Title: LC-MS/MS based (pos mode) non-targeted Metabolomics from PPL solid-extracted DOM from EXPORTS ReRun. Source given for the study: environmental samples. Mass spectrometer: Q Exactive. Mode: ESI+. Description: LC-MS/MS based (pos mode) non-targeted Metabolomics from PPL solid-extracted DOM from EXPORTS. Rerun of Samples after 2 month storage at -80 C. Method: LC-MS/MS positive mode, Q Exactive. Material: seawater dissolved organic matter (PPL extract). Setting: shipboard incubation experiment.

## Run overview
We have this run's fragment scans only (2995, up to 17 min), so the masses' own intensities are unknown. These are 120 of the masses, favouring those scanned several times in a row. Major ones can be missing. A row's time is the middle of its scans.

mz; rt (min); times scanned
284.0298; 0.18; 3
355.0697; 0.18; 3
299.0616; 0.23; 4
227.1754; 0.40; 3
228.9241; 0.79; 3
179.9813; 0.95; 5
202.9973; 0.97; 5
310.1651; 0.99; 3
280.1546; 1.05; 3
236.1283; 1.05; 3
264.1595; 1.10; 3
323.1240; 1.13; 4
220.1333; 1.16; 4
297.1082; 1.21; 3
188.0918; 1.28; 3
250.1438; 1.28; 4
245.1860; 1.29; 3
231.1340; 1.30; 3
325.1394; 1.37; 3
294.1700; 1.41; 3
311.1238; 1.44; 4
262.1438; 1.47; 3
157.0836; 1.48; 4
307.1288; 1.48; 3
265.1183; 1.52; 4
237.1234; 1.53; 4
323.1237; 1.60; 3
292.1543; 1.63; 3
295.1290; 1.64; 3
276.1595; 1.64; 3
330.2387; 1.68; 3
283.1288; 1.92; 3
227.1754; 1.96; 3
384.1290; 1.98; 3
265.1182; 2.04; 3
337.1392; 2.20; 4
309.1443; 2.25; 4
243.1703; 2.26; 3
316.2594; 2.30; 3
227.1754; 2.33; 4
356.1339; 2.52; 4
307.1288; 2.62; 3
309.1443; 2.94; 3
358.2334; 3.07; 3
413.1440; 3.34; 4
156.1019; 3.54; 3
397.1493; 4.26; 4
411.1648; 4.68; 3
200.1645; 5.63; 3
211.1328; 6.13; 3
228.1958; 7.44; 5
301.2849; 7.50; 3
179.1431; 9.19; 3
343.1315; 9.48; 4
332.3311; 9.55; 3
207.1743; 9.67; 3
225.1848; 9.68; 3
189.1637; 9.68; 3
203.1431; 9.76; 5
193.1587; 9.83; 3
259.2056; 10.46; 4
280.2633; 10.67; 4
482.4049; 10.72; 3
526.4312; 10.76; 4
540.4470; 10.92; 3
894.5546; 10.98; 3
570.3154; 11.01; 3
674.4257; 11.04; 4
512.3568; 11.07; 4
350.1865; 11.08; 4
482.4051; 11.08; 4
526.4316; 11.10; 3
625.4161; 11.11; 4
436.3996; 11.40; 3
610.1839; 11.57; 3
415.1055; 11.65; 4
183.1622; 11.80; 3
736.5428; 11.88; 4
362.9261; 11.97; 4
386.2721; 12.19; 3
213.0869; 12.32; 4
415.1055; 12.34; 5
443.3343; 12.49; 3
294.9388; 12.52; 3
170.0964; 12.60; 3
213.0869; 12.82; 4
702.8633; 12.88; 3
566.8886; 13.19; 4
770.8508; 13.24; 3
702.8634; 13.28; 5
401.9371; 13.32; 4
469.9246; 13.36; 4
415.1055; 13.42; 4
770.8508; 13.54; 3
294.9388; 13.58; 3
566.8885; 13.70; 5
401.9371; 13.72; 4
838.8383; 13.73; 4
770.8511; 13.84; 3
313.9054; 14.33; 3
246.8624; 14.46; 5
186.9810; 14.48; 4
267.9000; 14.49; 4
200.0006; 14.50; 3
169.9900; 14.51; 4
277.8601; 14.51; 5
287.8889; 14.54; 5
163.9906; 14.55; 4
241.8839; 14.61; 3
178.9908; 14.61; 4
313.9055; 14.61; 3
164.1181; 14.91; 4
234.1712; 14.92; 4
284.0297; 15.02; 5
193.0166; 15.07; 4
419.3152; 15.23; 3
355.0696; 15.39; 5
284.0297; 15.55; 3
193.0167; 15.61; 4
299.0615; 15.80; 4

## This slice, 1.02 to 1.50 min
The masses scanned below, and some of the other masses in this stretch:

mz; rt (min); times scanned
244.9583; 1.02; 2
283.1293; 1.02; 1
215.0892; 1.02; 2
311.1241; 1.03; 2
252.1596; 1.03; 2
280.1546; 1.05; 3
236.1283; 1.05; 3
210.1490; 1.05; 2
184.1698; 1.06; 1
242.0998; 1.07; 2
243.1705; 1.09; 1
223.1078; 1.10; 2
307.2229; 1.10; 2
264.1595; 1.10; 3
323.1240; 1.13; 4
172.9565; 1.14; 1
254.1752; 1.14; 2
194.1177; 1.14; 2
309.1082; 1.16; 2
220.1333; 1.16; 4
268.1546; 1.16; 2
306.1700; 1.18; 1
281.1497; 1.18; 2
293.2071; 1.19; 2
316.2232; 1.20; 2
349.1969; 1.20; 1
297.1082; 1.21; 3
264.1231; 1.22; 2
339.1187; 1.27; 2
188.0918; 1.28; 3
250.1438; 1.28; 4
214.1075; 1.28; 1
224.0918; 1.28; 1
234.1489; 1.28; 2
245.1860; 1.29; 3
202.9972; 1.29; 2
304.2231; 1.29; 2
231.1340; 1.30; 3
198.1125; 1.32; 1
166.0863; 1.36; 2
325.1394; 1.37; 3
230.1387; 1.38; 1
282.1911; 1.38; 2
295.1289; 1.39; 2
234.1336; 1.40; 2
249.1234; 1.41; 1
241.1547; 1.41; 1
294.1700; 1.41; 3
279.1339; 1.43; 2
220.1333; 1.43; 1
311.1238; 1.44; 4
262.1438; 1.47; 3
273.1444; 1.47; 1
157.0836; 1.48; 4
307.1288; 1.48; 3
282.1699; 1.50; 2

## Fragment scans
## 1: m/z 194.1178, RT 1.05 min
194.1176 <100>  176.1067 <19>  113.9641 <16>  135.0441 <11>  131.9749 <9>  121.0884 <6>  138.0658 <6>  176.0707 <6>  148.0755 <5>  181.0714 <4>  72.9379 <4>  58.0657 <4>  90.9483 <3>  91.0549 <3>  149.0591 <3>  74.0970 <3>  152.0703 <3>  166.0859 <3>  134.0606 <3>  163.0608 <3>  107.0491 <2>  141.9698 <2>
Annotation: Best ion formula, uncertain: C11H16NO2+. Confidence 0.63.
Fragment ions:
- 58.0657 = C3H8N+ (loss of C8H8O2)
- 74.0970 = C4H12N+ (loss of C7H4O2)
- 91.0549 = C7H7+ (loss of C4H9NO2)
- 107.0491 = C7H7O+ (loss of C4H9NO)
- 121.0884 = C8H11N+•
- 134.0606 = C8H8NO+ (loss of C3H8O)
- 135.0441 = C8H7O2+ (loss of C3H9N)
- 148.0755 = C9H10NO+ (loss of C2H6O)
- 149.0591 = C9H9O2+ (loss of C2H7N)
- 152.0703 = C8H10NO2+ (loss of C3H6)
- 166.0859 = C9H12NO2+ (loss of C2H4)
- 176.1067 = C11H14NO+ (loss of H2O)
- 194.1176 = precursor

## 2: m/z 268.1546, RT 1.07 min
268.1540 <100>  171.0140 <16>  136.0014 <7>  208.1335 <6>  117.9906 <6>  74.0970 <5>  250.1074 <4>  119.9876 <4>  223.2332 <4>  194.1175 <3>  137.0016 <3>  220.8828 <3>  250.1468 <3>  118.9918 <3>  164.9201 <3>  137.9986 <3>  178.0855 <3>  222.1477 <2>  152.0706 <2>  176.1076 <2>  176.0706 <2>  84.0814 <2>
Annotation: The ion is C14H22NO4+. A better scan would help confirm this.

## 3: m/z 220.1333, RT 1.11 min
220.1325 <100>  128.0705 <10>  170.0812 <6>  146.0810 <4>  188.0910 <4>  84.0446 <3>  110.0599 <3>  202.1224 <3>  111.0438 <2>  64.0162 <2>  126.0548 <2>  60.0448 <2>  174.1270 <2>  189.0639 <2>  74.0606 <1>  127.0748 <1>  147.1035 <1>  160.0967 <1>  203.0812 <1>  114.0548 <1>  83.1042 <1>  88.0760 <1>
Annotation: C13H18NO2+; most likely C13H17NO2 as [M+H]+. No structure assigned. Confidence 0.76.
Fragment ions:
- 60.0448 = C2H6NO+ (loss of C11H12O)
- 74.0606 = C3H8NO+ (loss of C10H10O)
- 84.0446 = C4H6NO+ (loss of C9H12O)
- 88.0760 = C4H10NO+ (loss of C9H8O)
- 110.0599 = C6H8NO+ (loss of C7H10O)
- 111.0438 = C6H7O2+ (loss of C7H11N)
- 114.0548 = C5H8NO2+ (loss of C8H10)
- 126.0548 = C6H8NO2+ (loss of C7H10)
- 127.0748 = C7H11O2+ (loss of C6H7N)
- 128.0705 = C6H10NO2+ (loss of C7H8)
- 202.1224 = C13H16NO+ (loss of H2O)
- 220.1325 = precursor

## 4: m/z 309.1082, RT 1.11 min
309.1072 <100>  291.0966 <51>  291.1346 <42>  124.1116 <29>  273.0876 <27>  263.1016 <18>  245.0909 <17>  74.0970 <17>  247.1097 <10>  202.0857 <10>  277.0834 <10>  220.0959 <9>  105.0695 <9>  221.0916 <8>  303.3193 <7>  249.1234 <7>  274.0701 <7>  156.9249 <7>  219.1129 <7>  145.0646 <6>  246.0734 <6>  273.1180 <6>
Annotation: The ion is C14H17N2O6+. A better scan would help confirm this.

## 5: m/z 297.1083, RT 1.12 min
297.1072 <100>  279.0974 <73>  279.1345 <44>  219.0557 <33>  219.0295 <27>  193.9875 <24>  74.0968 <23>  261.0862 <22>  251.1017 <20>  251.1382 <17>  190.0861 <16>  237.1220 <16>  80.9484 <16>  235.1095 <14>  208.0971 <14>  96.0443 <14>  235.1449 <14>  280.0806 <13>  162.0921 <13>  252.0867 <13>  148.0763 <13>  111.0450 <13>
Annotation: Best ion formula, uncertain: C13H17N2O6+.

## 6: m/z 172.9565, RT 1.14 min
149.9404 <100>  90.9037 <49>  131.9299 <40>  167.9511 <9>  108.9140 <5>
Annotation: Likely inorganic or metal-containing ion. Confidence 0.80.

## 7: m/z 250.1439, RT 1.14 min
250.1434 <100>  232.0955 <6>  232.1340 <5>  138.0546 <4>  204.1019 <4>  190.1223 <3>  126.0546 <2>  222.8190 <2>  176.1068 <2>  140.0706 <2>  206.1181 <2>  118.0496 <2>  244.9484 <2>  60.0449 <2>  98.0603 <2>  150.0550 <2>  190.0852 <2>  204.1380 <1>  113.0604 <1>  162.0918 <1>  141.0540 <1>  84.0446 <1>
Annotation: The ion is C14H20NO3+. Confidence 0.95.
Fragment ions:
- 60.0449 = C2H6NO+ (loss of C12H14O2)
- 84.0446 = C4H6NO+ (loss of C10H14O2)
- 98.0603 = C5H8NO+ (loss of C9H12O2)
- 113.0604 = C6H9O2+ (loss of C8H11NO)
- 118.0496 = C4H8NO3+ (loss of C10H12)
- 126.0546 = C6H8NO2+ (loss of C8H12O)
- 138.0546 = C7H8NO2+ (loss of C7H12O)
- 140.0706 = C7H10NO2+ (loss of C7H10O)
- 141.0540 = C7H9O3+ (loss of C7H11N)
- 150.0550 = C8H8NO2+ (loss of C6H12O)
- 162.0918 = C10H12NO+ (loss of C4H8O2)
- 176.1068 = C11H14NO+ (loss of C3H6O2)
- 190.1223 = C12H16NO+ (loss of C2H4O2)
- 204.1019 = C12H14NO2+ (loss of C2H6O)
- 204.1380 = C13H18NO+ (loss of CH2O2)
- 206.1181 = C12H16NO2+ (loss of C2H4O)
- 232.1340 = C14H18NO2+ (loss of H2O)
- 250.1434 = precursor

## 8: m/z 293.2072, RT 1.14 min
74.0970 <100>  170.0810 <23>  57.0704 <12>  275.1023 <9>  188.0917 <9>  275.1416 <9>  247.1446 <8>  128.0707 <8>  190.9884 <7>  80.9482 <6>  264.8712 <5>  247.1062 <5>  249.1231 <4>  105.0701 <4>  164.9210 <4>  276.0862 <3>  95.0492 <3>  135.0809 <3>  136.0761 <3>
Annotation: Best ion formula, uncertain: C13H29N2O5+. This ion alone may not settle the call. Confidence 0.67.
Fragment ions:
- 57.0704 = C4H9+
- 74.0970 = C4H12N+
- 105.0701 = C8H9+
- 128.0707 = C6H10NO2+

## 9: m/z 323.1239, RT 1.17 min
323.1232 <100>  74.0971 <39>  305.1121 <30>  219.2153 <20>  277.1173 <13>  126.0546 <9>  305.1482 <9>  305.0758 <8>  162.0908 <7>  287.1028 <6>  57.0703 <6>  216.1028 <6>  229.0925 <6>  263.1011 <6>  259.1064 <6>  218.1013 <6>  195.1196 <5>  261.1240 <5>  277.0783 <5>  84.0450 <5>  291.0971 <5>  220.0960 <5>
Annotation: The ion is C15H19N2O6+. A better scan would help confirm this.

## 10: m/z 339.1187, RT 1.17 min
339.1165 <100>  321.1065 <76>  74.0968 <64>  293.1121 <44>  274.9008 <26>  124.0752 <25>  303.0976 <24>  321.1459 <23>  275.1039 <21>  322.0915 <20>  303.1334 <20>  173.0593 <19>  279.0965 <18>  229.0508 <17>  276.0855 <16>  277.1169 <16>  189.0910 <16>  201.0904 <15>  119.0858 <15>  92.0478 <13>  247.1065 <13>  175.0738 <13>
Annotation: Best ion formula, uncertain: C15H19N2O7+. A better scan would help confirm this.

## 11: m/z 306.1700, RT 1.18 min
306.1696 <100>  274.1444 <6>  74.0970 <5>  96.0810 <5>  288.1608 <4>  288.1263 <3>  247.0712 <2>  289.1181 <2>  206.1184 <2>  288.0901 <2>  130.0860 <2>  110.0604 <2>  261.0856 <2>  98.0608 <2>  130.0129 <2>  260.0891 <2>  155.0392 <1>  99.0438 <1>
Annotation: The ion is C17H24NO4+. A better scan would help confirm this. Confidence 0.96.
Fragment ions:
- 74.0970 = C4H12N+
- 96.0810 = C6H10N+
- 98.0608 = C5H8NO+
- 99.0438 = C5H7O2+
- 110.0604 = C6H8NO+ (loss of C11H16O3)
- 130.0129 = C4H4NO4+ (loss of C13H20)
- 130.0860 = C6H12NO2+ (loss of C11H12O2)
- 206.1184 = C12H16NO2+ (loss of C5H8O2)
- 274.1444 = C16H20NO3+ (loss of CH4O)
- 288.1608 = C17H22NO3+ (loss of H2O)
- 306.1696 = precursor

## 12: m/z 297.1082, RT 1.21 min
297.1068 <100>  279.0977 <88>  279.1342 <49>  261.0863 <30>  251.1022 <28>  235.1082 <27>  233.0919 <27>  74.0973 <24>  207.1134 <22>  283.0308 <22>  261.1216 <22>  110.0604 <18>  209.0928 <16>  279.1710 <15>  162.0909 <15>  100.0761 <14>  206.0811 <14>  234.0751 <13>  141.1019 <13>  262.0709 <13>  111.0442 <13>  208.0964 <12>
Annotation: C13H17N2O6+; most likely C13H16N2O6 as [M+H]+. No structure assigned. Confidence 0.76.
Chance of each structure for C13H16N2O6 [M+H]+:
- O=C(O)CCCN=CC=C1C=C(C(=O)O)NC(C(=O)O)C1: 13%
- O=C(O)CCC(N=CC=C1C=C(C(=O)O)NCC1)C(=O)O: 4%
- Cc1ncc(CO)c(C=NC(CCC(=O)O)C(=O)O)c1O: 4%
- not listed: 79%
Fragment ions:
- 74.0973 = C4H12N+
- 100.0761 = C5H10NO+ (loss of C8H7NO5)
- 110.0604 = C6H8NO+ (loss of C7H9NO5)
- 111.0442 = C6H7O2+ (loss of C7H10N2O4)
- 141.1019 = C7H13N2O+ (loss of C6H4O5)
- 162.0909 = C10H12NO+ (loss of C3H5NO5)
- 206.0811 = C11H12NO3+ (loss of C2H5NO3)
- 207.1134 = C11H15N2O2+ (loss of C2H2O4)
- 208.0964 = C11H14NO3+ (loss of C2H3NO3)
- 209.0928 = C10H13N2O3+ (loss of C3H4O3)
- 233.0919 = C12H13N2O3+ (loss of CH2O2 + H2O)
- 235.1082 = C12H15N2O3+ (loss of CH2O3)
- 262.0709 = C13H12NO5+ (loss of H2O + NH3)
- 279.0977 = C13H15N2O5+ (loss of H2O)
- 297.1068 = precursor

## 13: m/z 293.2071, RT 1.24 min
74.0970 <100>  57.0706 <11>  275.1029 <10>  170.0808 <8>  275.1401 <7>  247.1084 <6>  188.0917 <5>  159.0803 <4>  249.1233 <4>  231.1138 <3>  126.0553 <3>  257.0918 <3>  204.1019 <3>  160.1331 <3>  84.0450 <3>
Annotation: Best ion formula, uncertain: C13H29N2O5+. This ion alone may not settle the call. Confidence 0.80.
Fragment ions:
- 57.0706 = C4H9+
- 74.0970 = C4H12N+

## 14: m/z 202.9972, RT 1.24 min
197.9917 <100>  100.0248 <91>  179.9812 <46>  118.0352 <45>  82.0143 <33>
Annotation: Probably not a sample metabolite as such: magnesium adduct ion, MgC4H7N2O4S+. Confidence 0.50.

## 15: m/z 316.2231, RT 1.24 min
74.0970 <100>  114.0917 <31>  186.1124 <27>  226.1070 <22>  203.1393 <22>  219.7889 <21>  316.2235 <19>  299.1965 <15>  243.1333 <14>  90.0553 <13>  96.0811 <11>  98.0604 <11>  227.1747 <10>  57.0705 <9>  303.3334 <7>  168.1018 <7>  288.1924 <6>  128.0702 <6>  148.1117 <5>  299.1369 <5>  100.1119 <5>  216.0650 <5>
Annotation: C15H30N3O4+; most likely C15H29N3O4 as [M+H]+. No structure assigned. A better scan would help confirm this. Confidence 0.77.
Fragment ions:
- 57.0705 = C4H9+
- 74.0970 = C4H12N+
- 90.0553 = C3H8NO2+
- 96.0811 = C6H10N+
- 98.0604 = C5H8NO+
- 100.1119 = C6H14N+
- 114.0917 = C6H12NO+
- 128.0702 = C6H10NO2+ (loss of C9H20N2O2)
- 148.1117 = C10H14N+
- 168.1018 = C9H14NO2+ (loss of C6H16N2O2)
- 186.1124 = C9H16NO3+ (loss of C6H14N2O)
- 203.1393 = C9H19N2O3+ (loss of C6H11NO)
- 288.1924 = C13H26N3O4+ (loss of C2H4)
- 299.1965 = C15H27N2O4+ (loss of NH3)
- 316.2235 = precursor

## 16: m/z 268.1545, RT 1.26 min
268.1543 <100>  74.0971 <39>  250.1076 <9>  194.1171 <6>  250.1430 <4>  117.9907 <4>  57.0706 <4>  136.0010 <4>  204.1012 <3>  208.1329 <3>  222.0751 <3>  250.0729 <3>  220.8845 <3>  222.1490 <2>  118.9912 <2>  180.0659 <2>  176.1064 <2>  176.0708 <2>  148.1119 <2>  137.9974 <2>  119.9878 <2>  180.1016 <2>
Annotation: The ion is C14H22NO4+. A better scan would help confirm this. Confidence 0.92.
Fragment ions:
- 57.0706 = C4H9+
- 74.0971 = C4H12N+ (loss of C10H10O4)
- 148.1119 = C10H14N+ (loss of C4H8O4)
- 176.1064 = C11H14NO+ (loss of C3H8O3)
- 180.0659 = C9H10NO3+ (loss of C5H12O)
- 180.1016 = C10H14NO2+ (loss of C4H8O2)
- 194.1171 = C11H16NO2+ (loss of C3H6O2)
- 208.1329 = C12H18NO2+ (loss of C2H4O2)
- 222.1490 = C13H20NO2+ (loss of CH2O2)
- 268.1543 = precursor

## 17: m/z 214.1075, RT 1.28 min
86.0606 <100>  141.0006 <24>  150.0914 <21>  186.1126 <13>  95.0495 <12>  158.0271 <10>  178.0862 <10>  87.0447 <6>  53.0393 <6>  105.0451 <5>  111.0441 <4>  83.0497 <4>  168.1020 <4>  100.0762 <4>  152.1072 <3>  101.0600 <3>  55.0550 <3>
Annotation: The ion is C10H16NO4+. Confidence 1.00. Class: Carboxylic acids and derivatives.
Fragment ions:
- 53.0393 = C4H5+ (loss of C6H11NO4)
- 83.0497 = C5H7O+ (loss of C5H9NO3)
- 86.0606 = C4H8NO+ (loss of C6H8O3)
- 87.0447 = C4H7O2+ (loss of C6H9NO2)
- 95.0495 = C6H7O+ (loss of C4H9NO3)
- 111.0441 = C6H7O2+ (loss of C4H9NO2)
- 150.0914 = C9H12NO+ (loss of CH2O2 + H2O)
- 178.0862 = C10H12NO2+ (loss of 2 H2O)
- 186.1126 = C9H16NO3+ (loss of CO)

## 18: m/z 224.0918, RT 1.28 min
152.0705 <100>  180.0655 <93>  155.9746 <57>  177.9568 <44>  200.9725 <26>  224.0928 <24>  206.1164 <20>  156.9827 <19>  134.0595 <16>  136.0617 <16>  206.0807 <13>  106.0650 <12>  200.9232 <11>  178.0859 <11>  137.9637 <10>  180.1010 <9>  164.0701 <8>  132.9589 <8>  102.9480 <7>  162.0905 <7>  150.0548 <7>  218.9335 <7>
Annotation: The ion is C11H14NO4+. Confidence 0.98.
Fragment ions:
- 106.0650 = C7H8N+ (loss of C4H6O4)
- 134.0595 = C8H8NO+ (loss of C3H6O3)
- 136.0617 = C4H10NO4+ (loss of C7H4)
- 150.0548 = C8H8NO2+ (loss of C3H6O2)
- 152.0705 = C8H10NO2+ (loss of C3H4O2)
- 164.0701 = C9H10NO2+ (loss of C2H4O2)
- 178.0859 = C10H12NO2+ (loss of CH2O2)
- 180.0655 = C9H10NO3+ (loss of C2H4O)
- 206.0807 = C11H12NO3+ (loss of H2O)
- 224.0928 = precursor

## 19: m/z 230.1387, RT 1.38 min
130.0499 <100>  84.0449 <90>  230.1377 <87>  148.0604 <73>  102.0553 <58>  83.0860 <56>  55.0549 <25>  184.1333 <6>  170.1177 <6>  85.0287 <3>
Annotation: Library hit: O=C(O)CCC(NC1CCCCC1)C(=O)O; C11H19NO4; [M+H]+. A positional isomer or stereoisomer could give the same spectrum.
Fragment ions:
- 55.0549 = C4H7+ (loss of C7H13NO4)
- 83.0860 = C6H11+ from *C1CCCCC1
- 84.0449 = C4H6NO+ (loss of C7H14O3)
- 102.0553 = C4H8NO2+ (loss of C7H12O2)
- 130.0499 = C5H8NO3+ (loss of C6H12O)
- 148.0604 = C5H10NO4+ from *NC(CCC(=O)O)C(=O)O
- 184.1333 = C10H18NO2+ (loss of CH2O2)
- 230.1377 = precursor

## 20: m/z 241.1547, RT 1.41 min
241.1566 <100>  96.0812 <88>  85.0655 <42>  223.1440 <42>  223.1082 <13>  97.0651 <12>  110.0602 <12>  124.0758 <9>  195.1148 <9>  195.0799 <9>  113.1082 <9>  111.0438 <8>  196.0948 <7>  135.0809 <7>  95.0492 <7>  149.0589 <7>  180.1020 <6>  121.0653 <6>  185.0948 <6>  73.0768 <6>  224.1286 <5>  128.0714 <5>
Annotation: The ion is C12H21N2O3+. Confidence 0.99.
Fragment ions:
- 73.0768 = C3H9N2+ (loss of C9H12O3)
- 85.0655 = C5H9O+ (loss of C7H12N2O2)
- 95.0492 = C6H7O+ (loss of C6H14N2O2)
- 96.0812 = C6H10N+ (loss of C6H11NO3)
- 97.0651 = C6H9O+ (loss of C6H12N2O2)
- 110.0602 = C6H8NO+ (loss of C6H13NO2)
- 111.0438 = C6H7O2+ (loss of C6H14N2O)
- 113.1082 = C6H13N2+ (loss of C6H8O3)
- 121.0653 = C8H9O+ (loss of C4H12N2O2)
- 124.0758 = C7H10NO+ (loss of C5H11NO2)
- 128.0714 = C6H10NO2+ (loss of C6H11NO)
- 135.0809 = C9H11O+ (loss of C3H10N2O2)
- 180.1020 = C10H14NO2+ (loss of C2H7NO)
- 223.1440 = C12H19N2O2+ (loss of H2O)
- 224.1286 = C12H18NO3+ (loss of NH3)
- 241.1566 = precursor

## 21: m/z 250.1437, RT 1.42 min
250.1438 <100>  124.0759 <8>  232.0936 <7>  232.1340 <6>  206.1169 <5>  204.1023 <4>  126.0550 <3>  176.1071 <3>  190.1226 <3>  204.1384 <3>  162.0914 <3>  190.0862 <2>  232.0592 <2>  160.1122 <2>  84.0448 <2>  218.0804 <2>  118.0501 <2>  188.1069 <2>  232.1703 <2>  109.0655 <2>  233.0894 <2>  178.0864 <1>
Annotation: The ion is C14H20NO3+. Confidence 0.98.
Fragment ions:
- 84.0448 = C4H6NO+ (loss of C10H14O2)
- 109.0655 = C7H9O+ (loss of C7H11NO2)
- 118.0501 = C4H8NO3+ (loss of C10H12)
- 124.0759 = C7H10NO+ (loss of C7H10O2)
- 126.0550 = C6H8NO2+ (loss of C8H12O)
- 160.1122 = C11H14N+ (loss of C3H6O3)
- 162.0914 = C10H12NO+ (loss of C4H8O2)
- 176.1071 = C11H14NO+ (loss of C3H6O2)
- 178.0864 = C10H12NO2+ (loss of C4H8O)
- 188.1069 = C12H14NO+ (loss of C2H6O2)
- 190.0862 = C11H12NO2+ (loss of C3H8O)
- 190.1226 = C12H16NO+ (loss of C2H4O2)
- 204.1023 = C12H14NO2+ (loss of C2H6O)
- 204.1384 = C13H18NO+ (loss of CH2O2)
- 232.1340 = C14H18NO2+ (loss of H2O)
- 250.1438 = precursor

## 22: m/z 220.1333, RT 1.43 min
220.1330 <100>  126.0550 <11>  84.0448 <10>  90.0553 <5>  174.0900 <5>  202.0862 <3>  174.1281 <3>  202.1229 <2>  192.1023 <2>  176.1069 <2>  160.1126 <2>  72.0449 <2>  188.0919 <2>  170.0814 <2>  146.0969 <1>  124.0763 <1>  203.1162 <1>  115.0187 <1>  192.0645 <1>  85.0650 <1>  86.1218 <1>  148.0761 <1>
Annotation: The ion is C13H18NO2+. Confidence 0.97.
Fragment ions:
- 72.0449 = C3H6NO+ (loss of C10H12O)
- 84.0448 = C4H6NO+ (loss of C9H12O)
- 85.0650 = C5H9O+ (loss of C8H9NO)
- 90.0553 = C3H8NO2+ (loss of C10H10)
- 124.0763 = C7H10NO+ (loss of C6H8O)
- 126.0550 = C6H8NO2+ (loss of C7H10)
- 146.0969 = C10H12N+ (loss of C3H6O2)
- 148.0761 = C9H10NO+ (loss of C4H8O)
- 160.1126 = C11H14N+ (loss of C2H4O2)
- 174.1281 = C12H16N+ (loss of CH2O2)
- 176.1069 = C11H14NO+ (loss of C2H4O)
- 192.1023 = C11H14NO2+ (loss of C2H4)
- 202.1229 = C13H16NO+ (loss of H2O)
- 220.1330 = precursor

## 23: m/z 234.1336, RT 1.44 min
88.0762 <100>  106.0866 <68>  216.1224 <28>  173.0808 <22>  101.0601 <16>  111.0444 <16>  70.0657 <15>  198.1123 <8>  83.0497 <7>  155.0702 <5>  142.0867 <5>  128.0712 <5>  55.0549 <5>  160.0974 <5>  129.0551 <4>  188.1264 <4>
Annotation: C10H20NO5+; most likely C10H19NO5 as [M+H]+. No structure assigned. Confidence 0.97.
Chance of each structure for C10H19NO5 [M+H]+:
- O=C(O)CCCCC(=O)OCCNCCO (in silico): 8%
- 6-[bis(2-hydroxyethyl)amino]-6-oxohexanoic acid, O=C(O)CCCCC(=O)N(CCO)CCO (in silico): 4%
- not listed: 88%
Fragment ions:
- 55.0549 = C4H7+ (loss of C6H13NO5)
- 70.0657 = C4H8N+ (loss of C6H12O5)
- 83.0497 = C5H7O+ (loss of C5H13NO4)
- 88.0762 = C4H10NO+ (loss of C6H10O4)
- 101.0601 = C5H9O2+ (loss of C5H11NO3)
- 106.0866 = C4H12NO2+ (loss of C6H8O3)
- 111.0444 = C6H7O2+
- 128.0712 = C6H10NO2+ (loss of C4H10O3)
- 129.0551 = C6H9O3+ (loss of C4H11NO2)
- 142.0867 = C7H12NO2+ (loss of C3H8O3)
- 155.0702 = C8H11O3+
- 160.0974 = C7H14NO3+ (loss of C3H6O2)
- 173.0808 = C8H13O4+ (loss of C2H7NO)
- 198.1123 = C10H16NO3+ (loss of 2 H2O)

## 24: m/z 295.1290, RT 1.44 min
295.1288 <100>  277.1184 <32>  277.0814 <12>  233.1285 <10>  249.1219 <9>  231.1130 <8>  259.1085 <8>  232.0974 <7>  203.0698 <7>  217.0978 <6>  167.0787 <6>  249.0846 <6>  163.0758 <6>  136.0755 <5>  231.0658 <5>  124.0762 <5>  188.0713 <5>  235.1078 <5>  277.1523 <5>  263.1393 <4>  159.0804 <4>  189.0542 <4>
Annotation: The ion is C14H19N2O5+. Confidence 0.97.
Chance of each structure for C14H18N2O5 [M+H]+:
- NC(=O)CCC(NC(Cc1ccccc1)C(=O)O)C(=O)O: 27%
- Aspartame, COC(=O)C(Cc1ccccc1)NC(=O)C(N)CC(=O)O: 5%
- not listed: 68%
Fragment ions:
- 124.0762 = C7H10NO+ (loss of C7H9NO4)
- 136.0755 = C8H10NO+ (loss of C6H9NO4)
- 159.0804 = C11H11O+ (loss of C3H8N2O4)
- 163.0758 = C10H11O2+ (loss of C4H8N2O3)
- 188.0713 = C11H10NO2+ (loss of C3H9NO3)
- 189.0542 = C11H9O3+ (loss of C3H10N2O2)
- 203.0698 = C12H11O3+ (loss of C2H8N2O2)
- 217.0978 = C12H13N2O2+ (loss of C2H6O3)
- 231.0658 = C13H11O4+
- 231.1130 = C13H15N2O2+ (loss of CH2O2 + H2O)
- 232.0974 = C13H14NO3+ (loss of CH5NO2)
- 233.1285 = C13H17N2O2+ (loss of CH2O3)
- 235.1078 = C12H15N2O3+ (loss of C2H4O2)
- 259.1085 = C14H15N2O3+ (loss of 2 H2O)
- 277.1184 = C14H17N2O4+ (loss of H2O)
- 295.1288 = precursor

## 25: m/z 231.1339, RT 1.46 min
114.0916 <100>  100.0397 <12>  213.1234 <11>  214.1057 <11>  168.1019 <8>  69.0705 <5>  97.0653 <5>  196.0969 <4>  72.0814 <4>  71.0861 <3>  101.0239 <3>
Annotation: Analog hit: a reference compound | NCCCCNC(=O)CCC(=O)O | [M+H]+ | delta +42.0106 | +C2H2O. So [M+H]+ of C10H18N2O4. The formula is firmer than the structure.
Fragment ions:
- 72.0814 = C4H10N+ (loss of C6H9NO4)
- 97.0653 = C6H9O+ (loss of C4H10N2O3)
- 100.0397 = C4H6NO2+ (loss of C6H13NO2)
- 101.0239 = C4H5O3+ (loss of C6H14N2O)
- 114.0916 = C6H12NO+ (loss of C4H7NO3)
- 168.1019 = C9H14NO2+ (loss of CH5NO2)
- 196.0969 = C10H14NO3+ (loss of H2O + NH3)

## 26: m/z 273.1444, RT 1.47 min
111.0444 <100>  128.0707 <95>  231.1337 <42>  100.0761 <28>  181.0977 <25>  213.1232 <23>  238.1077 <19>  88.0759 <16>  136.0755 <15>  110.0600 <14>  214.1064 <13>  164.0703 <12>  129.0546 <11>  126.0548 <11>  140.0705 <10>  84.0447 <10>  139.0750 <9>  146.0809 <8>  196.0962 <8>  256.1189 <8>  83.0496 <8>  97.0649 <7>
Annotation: The ion is C12H21N2O5+. Confidence 0.99.
Fragment ions:
- 83.0496 = C5H7O+ (loss of C7H14N2O4)
- 84.0447 = C4H6NO+ (loss of C8H15NO4)
- 88.0759 = C4H10NO+ (loss of C8H11NO4)
- 97.0649 = C6H9O+ (loss of C6H12N2O4)
- 100.0761 = C5H10NO+ (loss of C7H11NO4)
- 110.0600 = C6H8NO+ (loss of C6H13NO4)
- 111.0444 = C6H7O2+ (loss of C6H14N2O3)
- 126.0548 = C6H8NO2+ (loss of C6H13NO3)
- 128.0707 = C6H10NO2+ (loss of C6H11NO3)
- 129.0546 = C6H9O3+ (loss of C6H12N2O2)
- 136.0755 = C8H10NO+ (loss of C4H11NO4)
- 139.0750 = C8H11O2+ (loss of C4H10N2O3)
- 140.0705 = C7H10NO2+ (loss of C5H11NO3)
- 146.0809 = C6H12NO3+ (loss of C6H9NO2)
- 164.0703 = C9H10NO2+
- 181.0977 = C9H13N2O2+ (loss of C3H8O3)
- 213.1232 = C10H17N2O3+ (loss of C2H4O2)
- 231.1337 = C10H19N2O4+ (loss of C2H2O)
- 238.1077 = C12H16NO4+ (loss of H2O + NH3)
- 256.1189 = C12H18NO5+ (loss of NH3)

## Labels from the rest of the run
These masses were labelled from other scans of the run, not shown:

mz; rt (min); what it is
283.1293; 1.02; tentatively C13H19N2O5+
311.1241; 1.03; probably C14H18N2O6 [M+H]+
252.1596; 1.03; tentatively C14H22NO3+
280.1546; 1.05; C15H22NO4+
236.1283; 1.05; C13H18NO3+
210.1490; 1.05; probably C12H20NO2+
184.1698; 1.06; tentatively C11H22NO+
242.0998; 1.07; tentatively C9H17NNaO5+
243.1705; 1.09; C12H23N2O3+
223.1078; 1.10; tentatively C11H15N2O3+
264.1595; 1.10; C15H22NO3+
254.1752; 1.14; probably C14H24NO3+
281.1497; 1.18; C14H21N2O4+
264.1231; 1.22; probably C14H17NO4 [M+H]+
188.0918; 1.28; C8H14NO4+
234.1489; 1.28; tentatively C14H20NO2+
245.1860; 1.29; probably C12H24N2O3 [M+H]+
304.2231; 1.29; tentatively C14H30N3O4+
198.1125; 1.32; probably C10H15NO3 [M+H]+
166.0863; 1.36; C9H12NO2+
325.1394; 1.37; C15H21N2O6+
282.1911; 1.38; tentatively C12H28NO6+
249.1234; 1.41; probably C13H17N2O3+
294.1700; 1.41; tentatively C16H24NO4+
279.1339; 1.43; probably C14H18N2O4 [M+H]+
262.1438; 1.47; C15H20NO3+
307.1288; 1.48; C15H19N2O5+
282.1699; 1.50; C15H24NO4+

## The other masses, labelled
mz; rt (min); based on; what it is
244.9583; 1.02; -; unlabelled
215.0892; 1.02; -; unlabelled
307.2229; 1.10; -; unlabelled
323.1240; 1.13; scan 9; probably C15H19N2O6+
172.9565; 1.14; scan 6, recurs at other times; probably an inorganic or metal-containing ion (perhaps background, or a peak's tail)
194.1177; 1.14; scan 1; tentatively C11H16NO2+
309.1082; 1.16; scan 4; probably C14H17N2O6+
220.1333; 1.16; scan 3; probably C13H17NO2 [M+H]+
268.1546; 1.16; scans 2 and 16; probably C14H22NO4+
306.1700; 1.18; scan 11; probably C17H24NO4+
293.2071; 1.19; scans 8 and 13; tentatively C13H29N2O5+
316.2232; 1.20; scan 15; probably C15H29N3O4 [M+H]+
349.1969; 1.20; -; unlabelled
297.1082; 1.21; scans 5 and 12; probably C13H16N2O6 [M+H]+
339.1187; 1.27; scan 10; tentatively C15H19N2O7+
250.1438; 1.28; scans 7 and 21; C14H20NO3+
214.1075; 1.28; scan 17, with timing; probably [M+H-NH3]+ of the molecule that gives 231.1340 (C10H18N2O4)
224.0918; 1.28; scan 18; C11H14NO4+
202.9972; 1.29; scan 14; probably a magnesium adduct ion
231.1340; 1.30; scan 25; probably C10H18N2O4 [M+H]+
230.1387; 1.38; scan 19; putatively O=C(O)CCC(NC1CCCCC1)C(=O)O, C11H19NO4 [M+H]+
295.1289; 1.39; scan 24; C14H19N2O5+
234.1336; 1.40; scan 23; probably C10H19NO5 [M+H]+
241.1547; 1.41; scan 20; C12H21N2O3+
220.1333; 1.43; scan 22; C13H18NO2+
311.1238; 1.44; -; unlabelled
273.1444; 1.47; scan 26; C12H21N2O5+
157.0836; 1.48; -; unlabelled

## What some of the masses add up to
- At 1.30 min, 2 masses probably come from one molecule, C10H18N2O4: 231.1340 [M+H]+ and 214.1075 [M+H-NH3]+.